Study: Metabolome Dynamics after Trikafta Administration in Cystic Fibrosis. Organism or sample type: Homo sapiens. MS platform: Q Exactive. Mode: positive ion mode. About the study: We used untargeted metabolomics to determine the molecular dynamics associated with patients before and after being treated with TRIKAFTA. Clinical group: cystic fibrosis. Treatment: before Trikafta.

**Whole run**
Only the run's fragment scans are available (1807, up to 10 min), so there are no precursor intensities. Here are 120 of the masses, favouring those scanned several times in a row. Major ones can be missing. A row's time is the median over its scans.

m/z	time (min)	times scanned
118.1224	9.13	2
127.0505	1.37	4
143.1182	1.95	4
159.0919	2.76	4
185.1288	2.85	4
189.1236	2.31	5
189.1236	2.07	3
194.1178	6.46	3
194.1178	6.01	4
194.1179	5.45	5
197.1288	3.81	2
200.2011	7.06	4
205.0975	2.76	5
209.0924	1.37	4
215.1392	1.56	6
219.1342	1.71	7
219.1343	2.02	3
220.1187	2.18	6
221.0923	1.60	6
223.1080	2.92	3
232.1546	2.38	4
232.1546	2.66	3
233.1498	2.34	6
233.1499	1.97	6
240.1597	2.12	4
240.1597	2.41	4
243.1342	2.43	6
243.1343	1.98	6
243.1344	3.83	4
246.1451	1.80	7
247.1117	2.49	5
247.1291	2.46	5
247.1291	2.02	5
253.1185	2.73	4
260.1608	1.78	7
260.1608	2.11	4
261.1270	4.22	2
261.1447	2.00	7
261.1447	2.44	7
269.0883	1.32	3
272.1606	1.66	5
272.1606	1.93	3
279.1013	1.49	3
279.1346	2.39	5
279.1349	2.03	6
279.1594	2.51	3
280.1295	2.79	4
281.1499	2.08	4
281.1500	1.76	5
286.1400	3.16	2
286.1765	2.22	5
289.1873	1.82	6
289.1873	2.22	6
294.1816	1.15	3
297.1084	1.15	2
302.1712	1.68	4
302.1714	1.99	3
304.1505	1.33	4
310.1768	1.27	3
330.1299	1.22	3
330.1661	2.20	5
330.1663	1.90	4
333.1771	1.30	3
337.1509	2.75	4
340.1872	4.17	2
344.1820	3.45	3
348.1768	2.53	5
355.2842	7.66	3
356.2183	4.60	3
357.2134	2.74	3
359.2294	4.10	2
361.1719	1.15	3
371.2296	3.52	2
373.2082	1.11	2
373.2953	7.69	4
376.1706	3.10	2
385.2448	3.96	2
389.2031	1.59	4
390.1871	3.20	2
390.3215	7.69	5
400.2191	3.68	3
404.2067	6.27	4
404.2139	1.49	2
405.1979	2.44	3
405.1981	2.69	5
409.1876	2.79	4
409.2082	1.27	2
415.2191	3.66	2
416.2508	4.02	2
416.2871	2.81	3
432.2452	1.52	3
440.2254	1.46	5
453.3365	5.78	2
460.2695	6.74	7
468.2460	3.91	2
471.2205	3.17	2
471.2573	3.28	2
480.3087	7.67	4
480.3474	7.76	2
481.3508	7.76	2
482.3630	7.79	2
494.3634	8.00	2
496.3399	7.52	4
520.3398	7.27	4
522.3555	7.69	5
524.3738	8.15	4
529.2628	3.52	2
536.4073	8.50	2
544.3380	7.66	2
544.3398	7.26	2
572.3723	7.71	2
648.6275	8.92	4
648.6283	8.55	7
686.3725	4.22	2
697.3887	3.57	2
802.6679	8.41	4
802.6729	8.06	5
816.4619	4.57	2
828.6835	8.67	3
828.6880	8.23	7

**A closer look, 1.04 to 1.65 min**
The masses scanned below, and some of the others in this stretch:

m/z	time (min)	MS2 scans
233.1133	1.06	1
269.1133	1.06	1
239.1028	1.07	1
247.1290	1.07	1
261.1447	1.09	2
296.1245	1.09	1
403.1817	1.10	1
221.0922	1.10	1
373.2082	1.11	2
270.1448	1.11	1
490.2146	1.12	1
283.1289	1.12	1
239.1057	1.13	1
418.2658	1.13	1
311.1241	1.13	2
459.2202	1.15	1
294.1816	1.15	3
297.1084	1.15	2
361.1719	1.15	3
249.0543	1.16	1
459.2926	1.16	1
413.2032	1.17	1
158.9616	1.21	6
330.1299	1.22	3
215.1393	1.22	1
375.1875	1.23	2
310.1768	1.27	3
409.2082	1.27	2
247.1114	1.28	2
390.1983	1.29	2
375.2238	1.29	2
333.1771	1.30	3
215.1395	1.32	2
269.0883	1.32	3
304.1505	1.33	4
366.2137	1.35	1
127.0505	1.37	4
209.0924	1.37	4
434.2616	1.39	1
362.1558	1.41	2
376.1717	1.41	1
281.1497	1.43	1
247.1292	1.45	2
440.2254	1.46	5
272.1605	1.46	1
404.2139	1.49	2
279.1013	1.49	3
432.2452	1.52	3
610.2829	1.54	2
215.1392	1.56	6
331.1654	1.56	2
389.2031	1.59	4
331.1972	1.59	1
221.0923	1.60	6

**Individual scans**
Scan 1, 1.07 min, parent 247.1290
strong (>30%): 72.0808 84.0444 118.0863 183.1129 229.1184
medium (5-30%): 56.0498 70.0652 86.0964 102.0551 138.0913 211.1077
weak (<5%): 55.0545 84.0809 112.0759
[M+H]+ of C10H18N2O5; a weak lead is H-glu-val-oh, CC(C)C(NC(=O)C(N)CCC(=O)O)C(=O)O or something close to it. Confidence 0.66. Likely class: Carboxylic acids and derivatives.
Peak assignments:
  229.1184 = C10H17N2O4+ (loss of H2O)
  211.1077 = C10H15N2O3+ (loss of 2 H2O)
  183.1129 = C9H15N2O2+ (loss of CH2O2 + H2O)
  138.0913 = C8H12NO+
  118.0863 = C5H12NO2+
  112.0759 = C6H10NO+
  102.0551 = C4H8NO2+
  86.0964 = C5H12N+
  84.0809 = C5H10N+
  84.0444 = C4H6NO+
  72.0808 = C4H10N+
  70.0652 = C4H8N+
  56.0498 = C3H6N+
  55.0545 = C4H7+

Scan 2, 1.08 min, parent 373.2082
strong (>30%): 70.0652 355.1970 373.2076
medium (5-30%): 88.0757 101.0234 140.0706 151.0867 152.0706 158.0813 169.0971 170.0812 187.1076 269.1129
Composition C16H29N4O6+; not identified further. Confidence 0.98.
Peak assignments:
  373.2076 = C16H29N4O6+ (precursor)
  355.1970 = C16H27N4O5+ (loss of H2O)
  269.1129 = C12H17N2O5+
  187.1076 = C8H15N2O3+
  170.0812 = C8H12NO3+
  169.0971 = C8H13N2O2+
  158.0813 = C7H12NO3+
  152.0706 = C8H10NO2+
  151.0867 = C8H11N2O+
  140.0706 = C7H10NO2+
  101.0234 = C4H5O3+
  88.0757 = C4H10NO+
  70.0652 = C4H8N+

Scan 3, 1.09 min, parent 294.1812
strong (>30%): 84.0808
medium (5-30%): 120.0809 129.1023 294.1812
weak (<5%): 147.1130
[M+H]+ of C15H23N3O3; a weak lead is Lysylphenylalanine, NCCCCC(N)C(=O)NC(Cc1ccccc1)C(=O)O or something close to it. Confidence 0.59. Likely class: Carboxylic acids and derivatives.
Peak assignments:
  294.1812 = C15H24N3O3+ (precursor)
  147.1130 = C6H15N2O2+
  129.1023 = C6H13N2O+
  120.0809 = C8H10N+
  84.0808 = C5H10N+

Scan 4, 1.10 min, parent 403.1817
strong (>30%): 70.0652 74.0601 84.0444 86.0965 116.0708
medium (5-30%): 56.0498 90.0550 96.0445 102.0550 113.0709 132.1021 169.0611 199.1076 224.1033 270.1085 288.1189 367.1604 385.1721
C16H27N4O8+; most likely C16H26N4O8 as [M+H]+. No structure assigned. Confidence 1.00.
Structure candidates for C16H26N4O8 [M+H]+, most likely first:
  0.18 CC(O)C(NC(=O)CNC(=O)C(N)CCC(=O)O)C(=O)N1CCCC1C(=O)O (in silico)
  0.82 not listed
Peak assignments:
  385.1721 = C16H25N4O7+ (loss of H2O)
  367.1604 = C16H23N4O6+ (loss of 2 H2O)
  288.1189 = C11H18N3O6+
  270.1085 = C11H16N3O5+
  224.1033 = C10H14N3O3+
  199.1076 = C9H15N2O3+
  169.0611 = C7H9N2O3+
  132.1021 = C6H14NO2+
  116.0708 = C5H10NO2+
  113.0709 = C5H9N2O+
  102.0550 = C4H8NO2+
  96.0445 = C5H6NO+
  90.0550 = C3H8NO2+
  86.0965 = C5H12N+
  84.0444 = C4H6NO+
  74.0601 = C3H8NO+
  70.0652 = C4H8N+
  56.0498 = C3H6N+

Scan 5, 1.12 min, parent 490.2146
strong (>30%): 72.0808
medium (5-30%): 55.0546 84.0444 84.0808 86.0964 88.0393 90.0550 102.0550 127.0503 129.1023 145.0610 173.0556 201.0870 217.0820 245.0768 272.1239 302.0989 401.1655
C19H32N5O10+; most likely C19H31N5O10 as [M+H]+. No structure assigned. Confidence 0.99. Likely class: Polypeptides.
Structure candidates for C19H31N5O10 [M+H]+, most likely first:
  0.21 CC(NC(=O)C(CCC(=O)O)NC(=O)C(CC(=O)O)NC(=O)CNC(=O)C(N)C(C)C)C(=O)O (in silico)
  0.79 not listed
Peak assignments:
  401.1655 = C16H25N4O8+ (loss of C3H7NO2)
  302.0989 = C11H16N3O7+
  272.1239 = C11H18N3O5+
  245.0768 = C9H13N2O6+
  217.0820 = C8H13N2O5+
  201.0870 = C8H13N2O4+
  173.0556 = C6H9N2O4+
  145.0610 = C5H9N2O3+
  129.1023 = C6H13N2O+
  127.0503 = C5H7N2O2+
  102.0550 = C4H8NO2+
  90.0550 = C3H8NO2+
  88.0393 = C3H6NO2+
  86.0964 = C5H12N+
  84.0808 = C5H10N+
  84.0444 = C4H6NO+
  72.0808 = C4H10N+
  55.0546 = C4H7+

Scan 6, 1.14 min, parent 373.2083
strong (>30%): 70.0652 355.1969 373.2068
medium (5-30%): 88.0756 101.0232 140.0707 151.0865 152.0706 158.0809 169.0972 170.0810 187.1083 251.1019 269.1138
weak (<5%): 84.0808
C16H29N4O6+; most likely C16H28N4O6 as [M+H]+. No structure assigned. Confidence 0.78.
Structure candidates for C16H28N4O6 [M+H]+, most likely first:
  0.20 putrebactin, O=C1CCC(=O)N(O)CCCCNC(=O)CCC(=O)N(O)CCCCN1
  0.80 not listed
Peak assignments:
  373.2068 = C16H29N4O6+ (precursor)
  355.1969 = C16H27N4O5+ (loss of H2O)
  269.1138 = C12H17N2O5+
  187.1083 = C8H15N2O3+
  170.0810 = C8H12NO3+
  169.0972 = C8H13N2O2+
  158.0809 = C7H12NO3+
  152.0706 = C8H10NO2+
  151.0865 = C8H11N2O+
  140.0707 = C7H10NO2+
  101.0232 = C4H5O3+
  88.0756 = C4H10NO+
  84.0808 = C5H10N+
  70.0652 = C4H8N+

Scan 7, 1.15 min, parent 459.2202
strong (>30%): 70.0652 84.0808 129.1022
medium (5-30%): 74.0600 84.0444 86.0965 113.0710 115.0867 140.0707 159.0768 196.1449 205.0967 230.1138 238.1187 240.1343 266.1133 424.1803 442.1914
C18H31N6O8+; most likely C18H30N6O8 as [M+H]+. No structure assigned. Confidence 0.89.
Structure candidates for C18H30N6O8 [M+H]+, most likely first:
  0.19 CC(NC(=O)C(NC(=O)C1CCC(=O)N1)C(C)O)C(=O)NC(CCCNC(N)=O)C(=O)O (in silico)
  0.81 not listed
Peak assignments:
  442.1914 = C18H28N5O8+ (loss of NH3)
  266.1133 = C12H16N3O4+
  240.1343 = C11H18N3O3+
  238.1187 = C11H16N3O3+
  230.1138 = C9H16N3O4+
  205.0967 = C11H13N2O2+
  196.1449 = C10H18N3O+
  159.0768 = C6H11N2O3+
  140.0707 = C7H10NO2+
  129.1022 = C6H13N2O+
  115.0867 = C5H11N2O+
  113.0710 = C5H9N2O+
  86.0965 = C5H12N+
  84.0808 = C5H10N+
  84.0444 = C4H6NO+
  74.0600 = C3H8NO+
  70.0652 = C4H8N+

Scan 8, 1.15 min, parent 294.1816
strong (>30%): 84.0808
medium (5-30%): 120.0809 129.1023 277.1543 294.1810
[M+H]+ of C15H23N3O3; a weak lead is Lysylphenylalanine, NCCCCC(N)C(=O)NC(Cc1ccccc1)C(=O)O or something close to it. Confidence 0.59. Likely class: Carboxylic acids and derivatives.
Peak assignments:
  294.1810 = C15H24N3O3+ (precursor)
  277.1543 = C15H21N2O3+ (loss of NH3)
  129.1023 = C6H13N2O+
  120.0809 = C8H10N+
  84.0808 = C5H10N+

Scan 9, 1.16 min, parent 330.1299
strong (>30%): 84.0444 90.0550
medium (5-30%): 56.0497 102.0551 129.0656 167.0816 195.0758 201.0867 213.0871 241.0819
[M+H-H2O]+ of C13H21N3O8; a weak lead is Glu-Glu-Ala, CC(NC(=O)C(CCC(=O)O)NC(=O)C(N)CCC(=O)O)C(=O)O or something close to it. Confidence 0.51.
Structure candidates, most likely first:
  0.33 Glu-Glu-Ala, CC(NC(=O)C(CCC(=O)O)NC(=O)C(N)CCC(=O)O)C(=O)O as [M+H-H2O]+
  0.03 CC(NC(=O)C(CCC(=O)O)NC(=O)C1CCC(=O)N1)C(=O)O as [M+H]+ (in silico)
  0.64 not listed
Peak assignments:
  241.0819 = C10H13N2O5+ (loss of C3H7NO2)
  213.0871 = C9H13N2O4+
  201.0867 = C8H13N2O4+
  195.0758 = C9H11N2O3+
  167.0816 = C8H11N2O2+
  129.0656 = C5H9N2O2+
  102.0551 = C4H8NO2+
  90.0550 = C3H8NO2+
  84.0444 = C4H6NO+
  56.0497 = C3H6N+

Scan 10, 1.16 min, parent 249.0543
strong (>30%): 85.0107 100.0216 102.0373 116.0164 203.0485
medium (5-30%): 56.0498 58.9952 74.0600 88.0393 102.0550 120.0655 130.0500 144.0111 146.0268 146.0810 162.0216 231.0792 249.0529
C8H13N2O5S+; most likely C8H12N2O5S as [M+H]+. No structure assigned. Confidence 0.97. Likely class: Carboxylic acids and derivatives.
Structure candidates for C8H12N2O5S [M+H]+, most likely first:
  0.15 CC1(C(=O)O)NC(C(=O)NCC(=O)O)CS1 (in silico)
  0.05 O=C(O)CNC(=O)C1CSCC(C(=O)O)N1 (in silico)
  0.80 not listed
Peak assignments:
  249.0529 = C8H13N2O5S+ (precursor)
  203.0485 = C7H11N2O3S+ (loss of CH2O2)
  162.0216 = C5H8NO3S+ (loss of C3H5NO2)
  146.0810 = C6H12NO3+
  146.0268 = C5H8NO2S+
  144.0111 = C5H6NO2S+
  130.0500 = C5H8NO3+
  120.0655 = C4H10NO3+
  116.0164 = C4H6NOS+
  102.0550 = C4H8NO2+
  102.0373 = C4H8NS+
  100.0216 = C4H6NS+
  88.0393 = C3H6NO2+
  85.0107 = C4H5S+
  74.0600 = C3H8NO+
  58.9952 = C2H3S+
  56.0498 = C3H6N+

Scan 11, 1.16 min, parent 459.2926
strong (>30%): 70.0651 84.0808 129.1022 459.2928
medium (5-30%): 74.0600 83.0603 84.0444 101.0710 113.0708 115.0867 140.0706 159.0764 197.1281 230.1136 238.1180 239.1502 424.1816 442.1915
C20H39N6O6+; most likely C20H38N6O6 as [M+H]+. No structure assigned. A better scan would help confirm this. Confidence 0.84.
Structure candidates for C20H38N6O6 [M+H]+, most likely first:
  0.09 CC(C)CC(NC(=O)C(CCC(N)=O)NC(=O)C(N)CCCCN)C(=O)NC(C)C(=O)O (in silico)
  0.03 CCC(C)C(NC(=O)C(CCC(N)=O)NC(=O)C(N)CCCCN)C(=O)NC(C)C(=O)O (in silico)
  0.88 not listed
Peak assignments:
  459.2928 = C20H39N6O6+ (precursor)
  238.1180 = C11H16N3O3+
  230.1136 = C9H16N3O4+
  197.1281 = C10H17N2O2+
  159.0764 = C6H11N2O3+
  140.0706 = C7H10NO2+
  129.1022 = C6H13N2O+
  115.0867 = C5H11N2O+
  113.0708 = C5H9N2O+
  101.0710 = C4H9N2O+
  84.0808 = C5H10N+
  84.0444 = C4H6NO+
  83.0603 = C4H7N2+
  74.0600 = C3H8NO+
  70.0651 = C4H8N+

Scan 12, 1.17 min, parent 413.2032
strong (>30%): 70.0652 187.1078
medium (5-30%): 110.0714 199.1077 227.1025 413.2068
C18H29N4O7+; most likely C18H28N4O7 as [M+H]+. No structure assigned. Confidence 0.98. Likely class: Polypeptides.
Structure candidates for C18H28N4O7 [M+H]+, most likely first:
  0.20 CC(NC(=O)C1CCCN1C(=O)C(CCC(=O)O)NC(=O)C1CCCN1)C(=O)O (in silico)
  0.80 not listed
Peak assignments:
  413.2068 = C18H29N4O7+ (precursor)
  227.1025 = C10H15N2O4+
  199.1077 = C9H15N2O3+
  187.1078 = C8H15N2O3+
  110.0714 = C5H8N3+
  70.0652 = C4H8N+

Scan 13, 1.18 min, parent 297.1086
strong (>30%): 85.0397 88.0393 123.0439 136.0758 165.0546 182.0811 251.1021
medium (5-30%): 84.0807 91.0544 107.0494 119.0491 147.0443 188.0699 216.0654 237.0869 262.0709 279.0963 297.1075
[M+H]+ of C13H16N2O6; probably Aspartyltyrosine, NC(CC(=O)O)C(=O)NC(Cc1ccc(O)cc1)C(=O)O or a near isomer. Confidence 0.73. Likely class: Carboxylic acids and derivatives.
Peak assignments:
  297.1075 = C13H17N2O6+ (precursor)
  279.0963 = C13H15N2O5+ (loss of H2O)
  262.0709 = C13H12NO5+ (loss of H2O + NH3)
  251.1021 = C12H15N2O4+ (loss of CH2O2)
  237.0869 = C11H13N2O4+ (loss of C2H4O2)
  216.0654 = C12H10NO3+
  188.0699 = C11H10NO2+
  182.0811 = C9H12NO3+
  165.0546 = C9H9O3+
  147.0443 = C9H7O2+
  136.0758 = C8H10NO+
  123.0439 = C7H7O2+
  119.0491 = C8H7O+
  107.0494 = C7H7O+
  91.0544 = C7H7+
  88.0393 = C3H6NO2+
  85.0397 = C3H5N2O+
  84.0807 = C5H10N+

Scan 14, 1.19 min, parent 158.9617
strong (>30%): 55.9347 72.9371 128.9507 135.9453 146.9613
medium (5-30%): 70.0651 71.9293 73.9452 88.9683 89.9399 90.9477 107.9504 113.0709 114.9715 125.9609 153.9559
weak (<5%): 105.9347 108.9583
Reads as salt cluster ion. Confidence 0.80.

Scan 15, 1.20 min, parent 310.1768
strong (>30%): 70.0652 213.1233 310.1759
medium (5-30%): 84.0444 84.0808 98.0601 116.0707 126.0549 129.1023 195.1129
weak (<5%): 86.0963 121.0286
[M+H]+ of C15H23N3O4; probably Pro-Pro-Pro, O=C(O)C1CCCN1C(=O)C1CCCN1C(=O)C1CCCN1 or a near isomer. Confidence 0.78. Likely class: Polypeptides.
Peak assignments:
  310.1759 = C15H24N3O4+ (precursor)
  213.1233 = C10H17N2O3+ (loss of C5H7NO)
  195.1129 = C10H15N2O2+
  129.1023 = C6H13N2O+
  126.0549 = C6H8NO2+
  121.0286 = C7H5O2+
  116.0707 = C5H10NO2+
  98.0601 = C5H8NO+
  86.0963 = C5H12N+
  84.0808 = C5H10N+
  84.0444 = C4H6NO+
  70.0652 = C4H8N+

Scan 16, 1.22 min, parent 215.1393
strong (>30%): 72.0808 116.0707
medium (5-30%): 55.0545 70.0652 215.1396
[M+H]+ of C10H18N2O3; probably Valylproline, CC(C)C(N)C(=O)N1CCCC1C(=O)O or a near isomer. Confidence 0.77. Likely class: Carboxylic acids and derivatives.
Peak assignments:
  215.1396 = C10H19N2O3+ (precursor)
  116.0707 = C5H10NO2+ (loss of C5H9NO)
  72.0808 = C4H10N+
  70.0652 = C4H8N+
  55.0545 = C4H7+

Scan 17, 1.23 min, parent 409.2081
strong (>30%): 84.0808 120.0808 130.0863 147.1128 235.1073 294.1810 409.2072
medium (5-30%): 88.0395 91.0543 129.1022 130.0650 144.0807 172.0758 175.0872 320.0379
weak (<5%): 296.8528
[M+H]+ of C19H28N4O6; a weak lead is Asp-Phe-Lys, NCCCCC(NC(=O)C(Cc1ccccc1)NC(=O)C(N)CC(=O)O)C(=O)O or something close to it. Confidence 0.67. Likely class: Polypeptides.
Peak assignments:
  409.2072 = C19H29N4O6+ (precursor)
  294.1810 = C15H24N3O3+
  235.1073 = C12H15N2O3+
  175.0872 = C10H11N2O+
  172.0758 = C11H10NO+
  147.1128 = C6H15N2O2+
  144.0807 = C10H10N+
  130.0863 = C6H12NO2+
  130.0650 = C9H8N+
  129.1022 = C6H13N2O+
  120.0808 = C8H10N+
  91.0543 = C7H7+
  88.0395 = C3H6NO2+
  84.0808 = C5H10N+

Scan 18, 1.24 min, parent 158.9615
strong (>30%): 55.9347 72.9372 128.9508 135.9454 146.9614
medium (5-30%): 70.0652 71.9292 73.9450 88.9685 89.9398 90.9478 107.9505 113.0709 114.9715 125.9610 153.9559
Reads as salt cluster ion. Confidence 0.80.

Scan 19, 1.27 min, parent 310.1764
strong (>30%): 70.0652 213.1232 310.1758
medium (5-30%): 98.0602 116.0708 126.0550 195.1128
[M+H]+ of C15H23N3O4; probably Pro-Pro-Pro, O=C(O)C1CCCN1C(=O)C1CCCN1C(=O)C1CCCN1 or a near isomer. Confidence 0.79. Likely class: Polypeptides.
Peak assignments:
  310.1758 = C15H24N3O4+ (precursor)
  213.1232 = C10H17N2O3+ (loss of C5H7NO)
  195.1128 = C10H15N2O2+
  126.0550 = C6H8NO2+
  116.0708 = C5H10NO2+
  98.0602 = C5H8NO+
  70.0652 = C4H8N+

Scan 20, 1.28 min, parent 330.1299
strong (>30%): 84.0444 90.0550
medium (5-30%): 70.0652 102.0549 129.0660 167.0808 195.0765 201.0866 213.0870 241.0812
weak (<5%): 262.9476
[M+H-H2O]+ of C13H21N3O8; a weak lead is Glu-Glu-Ala, CC(NC(=O)C(CCC(=O)O)NC(=O)C(N)CCC(=O)O)C(=O)O or something close to it. Confidence 0.51.
Structure candidates, most likely first:
  0.33 Glu-Glu-Ala, CC(NC(=O)C(CCC(=O)O)NC(=O)C(N)CCC(=O)O)C(=O)O as [M+H-H2O]+
  0.03 CC(NC(=O)C(CCC(=O)O)NC(=O)C1CCC(=O)N1)C(=O)O as [M+H]+ (in silico)
  0.64 not listed
Peak assignments:
  241.0812 = C10H13N2O5+ (loss of C3H7NO2)
  213.0870 = C9H13N2O4+
  201.0866 = C8H13N2O4+
  195.0765 = C9H11N2O3+
  167.0808 = C8H11N2O2+
  129.0660 = C5H9N2O2+
  102.0549 = C4H8NO2+
  90.0550 = C3H8NO2+
  84.0444 = C4H6NO+
  70.0652 = C4H8N+

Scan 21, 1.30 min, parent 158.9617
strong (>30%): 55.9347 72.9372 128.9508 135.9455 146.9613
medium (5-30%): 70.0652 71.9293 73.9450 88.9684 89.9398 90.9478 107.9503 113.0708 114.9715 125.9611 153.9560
Reads as salt cluster ion. Confidence 0.80.

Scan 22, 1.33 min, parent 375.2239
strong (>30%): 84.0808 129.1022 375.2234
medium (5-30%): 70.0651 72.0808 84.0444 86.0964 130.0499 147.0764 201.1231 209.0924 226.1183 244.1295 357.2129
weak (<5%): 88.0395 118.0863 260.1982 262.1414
[M+H]+ of C16H30N4O6; a weak lead is Asp-Lys-Leu, CC(C)CC(NC(=O)C(CCCCN)NC(=O)C(N)CC(=O)O)C(=O)O or something close to it. Confidence 0.52. Likely class: Polypeptides.
Structure candidates for C16H30N4O6 [M+H]+, most likely first:
  0.10 Asp-Lys-Leu, CC(C)CC(NC(=O)C(CCCCN)NC(=O)C(N)CC(=O)O)C(=O)O
  0.05 Asp-Lys-Ile, CCC(C)C(NC(=O)C(CCCCN)NC(=O)C(N)CC(=O)O)C(=O)O
  0.85 not listed
Peak assignments:
  375.2234 = C16H31N4O6+ (precursor)
  357.2129 = C16H29N4O5+ (loss of H2O)
  244.1295 = C10H18N3O4+
  226.1183 = C10H16N3O3+
  201.1231 = C9H17N2O3+
  147.0764 = C5H11N2O3+
  130.0499 = C5H8NO3+
  129.1022 = C6H13N2O+
  118.0863 = C5H12NO2+
  88.0395 = C3H6NO2+
  86.0964 = C5H12N+
  84.0808 = C5H10N+
  84.0444 = C4H6NO+
  72.0808 = C4H10N+
  70.0651 = C4H8N+

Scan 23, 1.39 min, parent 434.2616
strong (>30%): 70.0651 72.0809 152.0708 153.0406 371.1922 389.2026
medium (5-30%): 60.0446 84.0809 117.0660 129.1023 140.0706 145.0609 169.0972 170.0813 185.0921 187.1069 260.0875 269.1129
Tentative formulas, best first: C18H36N5O7+ 0.19. Neutral losses: C2H7N to 389.2026. Fragments with one fitting formula: 170.0813 C8H12NO3+, 169.0972 C8H13N2O2+, 152.0708 C8H10NO2+, 145.0609 C5H9N2O3+, 140.0706 C7H10NO2+, 129.1023 C6H13N2O+, 117.0660 C4H9N2O2+, 84.0809 C5H10N+, 72.0809 C4H10N+, 70.0651 C4H8N+, 60.0446 C2H6NO+. Often a marker: 84.0809 (lysine or pipecolate immonium), 70.0651 (proline immonium); isomers are possible.

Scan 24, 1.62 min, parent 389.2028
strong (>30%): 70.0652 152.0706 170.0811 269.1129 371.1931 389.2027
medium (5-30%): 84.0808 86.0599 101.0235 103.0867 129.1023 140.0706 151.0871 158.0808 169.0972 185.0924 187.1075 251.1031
C16H29N4O7+; most likely C16H28N4O7 as [M+H]+. No structure assigned. Confidence 0.85.
Structure candidates for C16H28N4O7 [M+H]+, most likely first:
  0.11 O=C1CCC(=O)N(O)CCCCNC(=O)CCC(=O)N(O)CC(O)CCN1 (in silico)
  0.05 O=C1CCC(=O)N(O)CCC(O)CNC(=O)CCC(=O)N(O)CCCCN1 (in silico)
  0.84 not listed
Peak assignments:
  389.2027 = C16H29N4O7+ (precursor)
  371.1931 = C16H27N4O6+ (loss of H2O)
  269.1129 = C12H17N2O5+
  187.1075 = C8H15N2O3+
  185.0924 = C8H13N2O3+
  170.0811 = C8H12NO3+
  169.0972 = C8H13N2O2+
  158.0808 = C7H12NO3+
  152.0706 = C8H10NO2+
  151.0871 = C8H11N2O+
  140.0706 = C7H10NO2+
  129.1023 = C6H13N2O+
  103.0867 = C4H11N2O+
  101.0235 = C4H5O3+
  86.0599 = C4H8NO+
  84.0808 = C5H10N+
  70.0652 = C4H8N+

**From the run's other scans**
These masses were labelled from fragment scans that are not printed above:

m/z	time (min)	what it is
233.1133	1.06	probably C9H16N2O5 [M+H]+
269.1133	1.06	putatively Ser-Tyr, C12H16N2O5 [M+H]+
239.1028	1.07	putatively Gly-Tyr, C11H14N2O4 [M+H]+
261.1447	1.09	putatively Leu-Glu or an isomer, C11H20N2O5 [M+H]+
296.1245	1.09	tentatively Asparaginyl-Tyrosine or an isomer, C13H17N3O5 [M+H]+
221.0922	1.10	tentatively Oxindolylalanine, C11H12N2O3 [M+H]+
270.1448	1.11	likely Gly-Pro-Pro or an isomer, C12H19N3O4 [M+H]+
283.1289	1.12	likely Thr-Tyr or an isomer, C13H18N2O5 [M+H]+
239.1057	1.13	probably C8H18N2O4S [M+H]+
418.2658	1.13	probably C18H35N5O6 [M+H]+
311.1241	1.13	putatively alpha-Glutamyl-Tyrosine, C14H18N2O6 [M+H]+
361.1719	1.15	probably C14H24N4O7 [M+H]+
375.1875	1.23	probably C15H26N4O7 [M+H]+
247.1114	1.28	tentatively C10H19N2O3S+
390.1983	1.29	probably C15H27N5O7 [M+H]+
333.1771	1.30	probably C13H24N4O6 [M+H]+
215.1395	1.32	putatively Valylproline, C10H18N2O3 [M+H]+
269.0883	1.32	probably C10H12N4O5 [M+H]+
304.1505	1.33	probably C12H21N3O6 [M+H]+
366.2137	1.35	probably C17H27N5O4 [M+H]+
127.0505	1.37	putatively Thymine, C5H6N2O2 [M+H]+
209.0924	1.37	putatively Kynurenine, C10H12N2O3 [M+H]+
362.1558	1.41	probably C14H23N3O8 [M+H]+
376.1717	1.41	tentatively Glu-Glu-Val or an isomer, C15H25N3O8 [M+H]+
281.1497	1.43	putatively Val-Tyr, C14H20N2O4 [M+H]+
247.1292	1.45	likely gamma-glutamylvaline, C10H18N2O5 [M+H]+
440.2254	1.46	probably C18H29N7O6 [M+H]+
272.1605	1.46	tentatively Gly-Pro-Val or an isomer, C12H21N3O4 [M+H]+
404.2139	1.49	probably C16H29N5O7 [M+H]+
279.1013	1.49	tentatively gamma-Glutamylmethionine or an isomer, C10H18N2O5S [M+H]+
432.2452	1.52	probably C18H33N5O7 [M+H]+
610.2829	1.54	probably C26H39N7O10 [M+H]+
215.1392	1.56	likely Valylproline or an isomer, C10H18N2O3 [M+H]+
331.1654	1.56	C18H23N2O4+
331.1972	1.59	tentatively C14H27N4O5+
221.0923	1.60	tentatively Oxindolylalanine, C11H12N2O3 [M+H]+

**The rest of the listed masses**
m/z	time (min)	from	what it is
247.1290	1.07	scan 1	tentatively H-glu-val-oh or an isomer, C10H18N2O5 [M+H]+
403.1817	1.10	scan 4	probably C16H26N4O8 [M+H]+
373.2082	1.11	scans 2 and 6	probably C16H28N4O6 [M+H]+
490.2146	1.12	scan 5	probably C19H31N5O10 [M+H]+
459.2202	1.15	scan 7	probably C18H30N6O8 [M+H]+
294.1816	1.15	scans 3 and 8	tentatively Lysylphenylalanine or an isomer, C15H23N3O3 [M+H]+
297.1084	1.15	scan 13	likely Aspartyltyrosine or an isomer, C13H16N2O6 [M+H]+
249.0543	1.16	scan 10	probably C8H12N2O5S [M+H]+
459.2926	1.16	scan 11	probably C20H38N6O6 [M+H]+
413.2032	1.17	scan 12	probably C18H28N4O7 [M+H]+
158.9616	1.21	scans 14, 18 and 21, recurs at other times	probably a salt cluster ion (perhaps background, or a peak's tail)
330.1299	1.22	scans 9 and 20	tentatively Glu-Glu-Ala or an isomer, C13H21N3O8 [M+H-H2O]+
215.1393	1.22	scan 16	likely Valylproline or an isomer, C10H18N2O3 [M+H]+
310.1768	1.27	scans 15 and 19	likely Pro-Pro-Pro or an isomer, C15H23N3O4 [M+H]+
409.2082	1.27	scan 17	tentatively Asp-Phe-Lys or an isomer, C19H28N4O6 [M+H]+
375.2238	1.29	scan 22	tentatively Asp-Lys-Leu or an isomer, C16H30N4O6 [M+H]+
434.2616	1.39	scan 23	unknown
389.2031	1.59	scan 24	probably C16H28N4O7 [M+H]+